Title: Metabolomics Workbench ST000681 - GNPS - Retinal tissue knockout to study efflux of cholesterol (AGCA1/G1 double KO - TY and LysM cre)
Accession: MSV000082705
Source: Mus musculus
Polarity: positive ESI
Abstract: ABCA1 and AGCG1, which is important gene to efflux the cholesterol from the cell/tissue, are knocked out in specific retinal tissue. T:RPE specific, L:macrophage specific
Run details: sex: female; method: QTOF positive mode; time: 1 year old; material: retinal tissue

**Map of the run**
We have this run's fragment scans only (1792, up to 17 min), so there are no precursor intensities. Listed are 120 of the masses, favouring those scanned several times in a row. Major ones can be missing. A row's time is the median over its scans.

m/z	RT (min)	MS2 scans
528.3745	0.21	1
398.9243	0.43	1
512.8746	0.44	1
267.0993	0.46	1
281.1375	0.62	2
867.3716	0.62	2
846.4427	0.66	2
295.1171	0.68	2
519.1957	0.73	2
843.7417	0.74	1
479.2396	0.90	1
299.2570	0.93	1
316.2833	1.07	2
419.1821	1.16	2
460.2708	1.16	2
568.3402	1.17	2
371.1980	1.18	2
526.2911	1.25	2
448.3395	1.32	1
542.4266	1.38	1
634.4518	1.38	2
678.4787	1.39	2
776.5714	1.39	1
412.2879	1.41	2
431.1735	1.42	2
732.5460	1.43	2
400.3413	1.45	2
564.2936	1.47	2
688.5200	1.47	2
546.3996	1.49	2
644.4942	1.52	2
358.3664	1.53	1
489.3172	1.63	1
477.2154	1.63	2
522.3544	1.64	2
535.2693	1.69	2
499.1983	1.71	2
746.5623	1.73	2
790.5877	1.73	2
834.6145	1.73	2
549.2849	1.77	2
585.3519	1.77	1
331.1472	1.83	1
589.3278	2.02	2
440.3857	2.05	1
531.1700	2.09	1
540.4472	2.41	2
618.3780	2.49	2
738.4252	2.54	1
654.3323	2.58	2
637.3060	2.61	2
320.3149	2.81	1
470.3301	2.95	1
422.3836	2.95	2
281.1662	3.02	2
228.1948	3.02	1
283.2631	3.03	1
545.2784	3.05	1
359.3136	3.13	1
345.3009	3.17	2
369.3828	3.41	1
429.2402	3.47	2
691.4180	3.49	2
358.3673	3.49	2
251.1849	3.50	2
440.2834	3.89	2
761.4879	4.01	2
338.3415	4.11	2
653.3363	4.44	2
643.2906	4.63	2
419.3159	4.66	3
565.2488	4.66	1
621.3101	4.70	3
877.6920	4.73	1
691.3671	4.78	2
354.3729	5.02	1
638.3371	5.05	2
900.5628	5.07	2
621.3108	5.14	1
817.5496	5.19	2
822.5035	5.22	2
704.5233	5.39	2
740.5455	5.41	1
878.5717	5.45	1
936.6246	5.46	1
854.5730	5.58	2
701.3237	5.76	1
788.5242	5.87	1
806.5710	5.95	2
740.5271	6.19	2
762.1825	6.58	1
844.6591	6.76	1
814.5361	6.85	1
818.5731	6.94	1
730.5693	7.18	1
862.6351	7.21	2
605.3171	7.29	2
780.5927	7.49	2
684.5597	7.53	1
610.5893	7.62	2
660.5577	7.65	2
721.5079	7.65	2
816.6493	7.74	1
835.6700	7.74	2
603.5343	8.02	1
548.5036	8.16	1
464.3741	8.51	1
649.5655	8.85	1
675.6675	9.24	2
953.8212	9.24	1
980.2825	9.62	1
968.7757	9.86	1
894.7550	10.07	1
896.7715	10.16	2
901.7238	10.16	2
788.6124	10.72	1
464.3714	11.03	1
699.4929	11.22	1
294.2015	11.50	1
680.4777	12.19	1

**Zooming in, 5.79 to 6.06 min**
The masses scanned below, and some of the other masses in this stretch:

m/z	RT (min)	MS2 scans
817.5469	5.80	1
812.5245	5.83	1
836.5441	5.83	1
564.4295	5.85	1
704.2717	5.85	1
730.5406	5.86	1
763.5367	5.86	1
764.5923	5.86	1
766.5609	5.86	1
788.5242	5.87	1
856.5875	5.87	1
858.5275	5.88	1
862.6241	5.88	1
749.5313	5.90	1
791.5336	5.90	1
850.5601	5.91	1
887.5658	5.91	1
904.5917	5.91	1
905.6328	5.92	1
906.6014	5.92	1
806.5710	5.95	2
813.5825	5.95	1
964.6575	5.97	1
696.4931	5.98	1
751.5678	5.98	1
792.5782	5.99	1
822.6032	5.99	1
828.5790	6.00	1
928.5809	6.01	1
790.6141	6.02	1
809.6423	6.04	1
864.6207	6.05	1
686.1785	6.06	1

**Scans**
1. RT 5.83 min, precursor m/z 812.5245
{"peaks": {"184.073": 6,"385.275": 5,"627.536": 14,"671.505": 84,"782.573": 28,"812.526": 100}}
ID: Ion formula probably C47H75NO8P+. (p = 0.89). Class: Glycerophospholipids.
Peak assignments: 812.526 = precursor; 671.505 = C45H67O4+; 627.536 = C41H71O4+; 385.275 = C25H37O3+; 184.073 = C5H15NO4P+

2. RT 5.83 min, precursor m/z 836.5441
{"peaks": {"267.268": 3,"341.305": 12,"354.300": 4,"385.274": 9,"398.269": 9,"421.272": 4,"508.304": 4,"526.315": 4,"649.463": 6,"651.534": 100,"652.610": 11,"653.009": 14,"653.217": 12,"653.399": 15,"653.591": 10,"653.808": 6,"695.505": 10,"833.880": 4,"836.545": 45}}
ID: Fragments are those of a phosphatidylserine. Mass fits PS 40:6, C46H78NO10P, as [M+H]+.
Peak assignments: 836.545 = precursor; 649.463 = C38H66O6P+; 398.269 = C25H36NO3+; 385.274 = C25H37O3+; 341.305 = C21H41O3+

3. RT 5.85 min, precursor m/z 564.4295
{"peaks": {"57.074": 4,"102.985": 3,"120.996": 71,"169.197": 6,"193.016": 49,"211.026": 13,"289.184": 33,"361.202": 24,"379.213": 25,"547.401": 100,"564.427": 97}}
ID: Tentatively Propanoic acid, 3,3'-sulfonylbis-, didodecyl ester, CCCCCCCCCCCCOC(=O)CCS(=O)(=O)CCC(=O)OCCCCCCCCCCCC or a related isomer (C30H58O6S, [M+NH4]+). (p = 0.61).
Peak assignments: 564.427 = precursor; 547.401 = C30H59O6S+ loss of NH3; 379.213 = C18H35O6S+; 289.184 = C15H29O3S+; 193.016 = C6H9O5S+; 120.996 = C3H5O3S+

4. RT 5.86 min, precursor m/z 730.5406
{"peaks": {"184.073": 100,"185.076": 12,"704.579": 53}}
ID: Fragments are those of a phosphatidylcholine. Mass fits PC 32:2, C40H76NO8P, as [M+H]+. Only the total of carbons and double bonds is known.
Peak assignments: 184.073 = C5H15NO4P+

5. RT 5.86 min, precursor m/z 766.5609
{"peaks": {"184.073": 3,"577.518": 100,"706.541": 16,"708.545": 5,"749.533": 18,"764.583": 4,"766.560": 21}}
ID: Lipid: PG 34:1 (C40H77O10P, [M+NH4]+). Only the total of carbons and double bonds is known.
Peak assignments: 766.560 = precursor; 749.533 = C40H78O10P+ loss of NH3; 706.541 = C38H77NO8P+ loss of C2H4O2; 577.518 = C37H69O4+

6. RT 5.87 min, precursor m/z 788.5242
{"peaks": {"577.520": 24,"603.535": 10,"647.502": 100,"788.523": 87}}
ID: PE 40:8, C45H74NO8P, [M+H]+; phosphatidylethanolamine by its class-specific fragments.
Peak assignments: 788.523 = precursor; 603.535 = C39H71O4+; 577.520 = C37H69O4+

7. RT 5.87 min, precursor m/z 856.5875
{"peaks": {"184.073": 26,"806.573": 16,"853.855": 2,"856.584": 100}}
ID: PC 42:9, C50H82NO8P, [M+H]+; phosphatidylcholine by its class-specific fragments. Sum composition; the individual chains are not resolved.
Peak assignments: 856.584 = precursor; 806.573 = C46H81NO8P+ loss of C4H2; 184.073 = C5H15NO4P+

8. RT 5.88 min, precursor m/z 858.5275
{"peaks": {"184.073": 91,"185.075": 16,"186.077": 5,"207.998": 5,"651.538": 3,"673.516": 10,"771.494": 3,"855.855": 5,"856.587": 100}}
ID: Appears at about the same time as scan 2, and the two masses fit one molecule, C46H78NO10P, as [M+H]+ there and [M+Na]+ here. That would make the ion C46H78NNaO10P+.

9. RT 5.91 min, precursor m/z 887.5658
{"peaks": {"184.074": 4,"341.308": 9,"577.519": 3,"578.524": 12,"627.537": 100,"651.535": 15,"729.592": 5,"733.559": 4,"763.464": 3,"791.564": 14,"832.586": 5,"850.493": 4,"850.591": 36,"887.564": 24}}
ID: C47H84O13P+; most likely C47H83O13P as [M+H]+. No structure assigned. (p = 0.97). Class: Glycerophospholipids.
Peak assignments: 887.564 = precursor; 791.564 = C46H79O10+ loss of CH5O3P; 733.559 = C44H77O8+; 627.537 = C41H71O4+

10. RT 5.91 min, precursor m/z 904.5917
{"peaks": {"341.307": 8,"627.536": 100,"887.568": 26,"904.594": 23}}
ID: Elutes with scan 9, and the two masses fit one molecule, C47H83O13P, as [M+H]+ there and [M+NH4]+ here. [M+NH4]+ of PI 38:4, C47H83O13P (rule-based lipid annotation).
Peak assignments: 904.594 = precursor; 887.568 = C47H84O13P+ loss of NH3; 627.536 = C41H71O4+; 341.307 = C21H41O3+

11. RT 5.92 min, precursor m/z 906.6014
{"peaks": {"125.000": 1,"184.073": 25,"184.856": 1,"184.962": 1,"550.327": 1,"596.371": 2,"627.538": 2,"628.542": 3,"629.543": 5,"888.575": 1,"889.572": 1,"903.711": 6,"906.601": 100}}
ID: Lipid: PC 46:12 (C54H84NO8P, [M+H]+). Only the total of carbons and double bonds is known.
Peak assignments: 906.601 = precursor; 889.572 = C54H82O8P+ loss of NH3; 184.073 = C5H15NO4P+; 125.000 = C2H6O4P+

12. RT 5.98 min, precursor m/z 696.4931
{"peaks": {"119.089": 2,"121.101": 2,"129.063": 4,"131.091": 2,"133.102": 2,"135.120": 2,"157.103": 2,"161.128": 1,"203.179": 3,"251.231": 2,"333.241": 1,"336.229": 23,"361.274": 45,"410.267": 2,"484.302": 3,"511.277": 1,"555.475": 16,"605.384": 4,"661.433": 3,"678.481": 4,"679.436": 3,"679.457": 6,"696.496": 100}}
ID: Tentatively the lipid PE O-34:5 (C39H70NO7P, [M+H]+). (p = 0.52).
Peak assignments: 696.496 = precursor; 555.475 = C37H63O3+; 410.267 = C19H41NO6P+; 361.274 = C23H37O3+; 336.229 = C16H35NO4P+; 203.179 = C15H23+; 133.102 = C10H13+; 121.101 = C9H13+

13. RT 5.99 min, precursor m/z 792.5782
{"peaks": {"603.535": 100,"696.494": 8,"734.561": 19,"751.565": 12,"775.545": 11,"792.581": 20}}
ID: Level 3: PG 36:2 | C42H79O10P | [M+NH4]+. Only the total of carbons and double bonds is known.
Peak assignments: 792.581 = precursor; 775.545 = C42H80O10P+ loss of NH3; 696.494 = C39H71NO7P+; 603.535 = C39H71O4+

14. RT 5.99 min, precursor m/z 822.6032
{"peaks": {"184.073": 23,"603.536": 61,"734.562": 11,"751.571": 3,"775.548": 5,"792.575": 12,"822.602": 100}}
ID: Ion formula probably C47H85NO8P+.
Peak assignments: 822.602 = precursor; 603.536 = C39H71O4+; 184.073 = C5H15NO4P+

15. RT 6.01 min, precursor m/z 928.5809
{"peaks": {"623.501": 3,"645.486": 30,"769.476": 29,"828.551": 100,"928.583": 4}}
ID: Tentatively the lipid PC 46:12 (C54H84NO8P, [M+Na]+). Another ion of the same compound would help confirm this. (p = 0.62)

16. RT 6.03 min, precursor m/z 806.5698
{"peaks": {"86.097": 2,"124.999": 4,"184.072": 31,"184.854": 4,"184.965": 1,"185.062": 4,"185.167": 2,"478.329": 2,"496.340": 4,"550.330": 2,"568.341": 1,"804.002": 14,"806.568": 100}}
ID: Lipid: PC 38:6 (C46H80NO8P, [M+H]+).
Peak assignments: 806.568 = precursor; 550.330 = C30H49NO6P+; 478.329 = C24H49NO6P+; 184.072 = C5H15NO4P+; 124.999 = C2H6O4P+; 86.097 = C5H12N+

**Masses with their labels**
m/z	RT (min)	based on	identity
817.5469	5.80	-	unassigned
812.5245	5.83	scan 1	tentatively C47H75NO8P+
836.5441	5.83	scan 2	PS 40:6, C46H78NO10P [M+H]+
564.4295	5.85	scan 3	tentatively Propanoic acid, 3,3'-sulfonylbis-, didodecyl ester or an isomer, C30H58O6S [M+NH4]+, usually a lab contaminant
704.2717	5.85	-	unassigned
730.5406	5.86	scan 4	PC 32:2, C40H76NO8P [M+H]+
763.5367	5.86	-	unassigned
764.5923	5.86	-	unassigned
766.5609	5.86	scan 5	PG 34:1 or its isomer BMP, C40H77O10P [M+NH4]+
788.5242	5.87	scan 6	PE 40:8, C45H74NO8P [M+H]+
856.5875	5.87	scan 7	PC 42:9, C50H82NO8P [M+H]+
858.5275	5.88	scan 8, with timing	probably [M+Na]+ of the molecule that gives 836.5441 (PS 40:6)
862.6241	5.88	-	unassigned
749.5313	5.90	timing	probably [M+H]+ of the molecule that gives 766.5609 (PG 34:1 or its isomer BMP)
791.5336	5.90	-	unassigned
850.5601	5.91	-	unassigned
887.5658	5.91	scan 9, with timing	probably [M+H]+ of the molecule that gives 904.5917 (PI 38:4)
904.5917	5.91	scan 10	PI 38:4, C47H83O13P [M+NH4]+
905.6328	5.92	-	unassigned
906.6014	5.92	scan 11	PC 46:12, C54H84NO8P [M+H]+
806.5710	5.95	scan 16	PC 38:6, C46H80NO8P [M+H]+
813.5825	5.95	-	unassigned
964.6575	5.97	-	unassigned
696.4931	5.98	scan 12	tentatively PE O-34:5, C39H70NO7P [M+H]+
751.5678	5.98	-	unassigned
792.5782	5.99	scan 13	PG 36:2 or its isomer BMP, C42H79O10P [M+NH4]+
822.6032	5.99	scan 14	tentatively C47H85NO8P+
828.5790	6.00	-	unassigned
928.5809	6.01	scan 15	tentatively PC 46:12, C54H84NO8P [M+Na]+
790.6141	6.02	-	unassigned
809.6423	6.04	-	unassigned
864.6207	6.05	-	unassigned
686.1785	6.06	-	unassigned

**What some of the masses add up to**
- At 5.83 min, 2 masses probably come from one molecule, PS 40:6 (C46H78NO10P): 836.5441 [M+H]+ and 858.5275 [M+Na]+.
- At 5.86 min, 2 masses probably come from one molecule, PG 34:1 or its isomer BMP (C40H77O10P): 766.5609 [M+NH4]+ and 749.5313 [M+H]+.
- At 5.91 min, 2 masses probably come from one molecule, PI 38:4 (C47H83O13P): 904.5917 [M+NH4]+ and 887.5658 [M+H]+.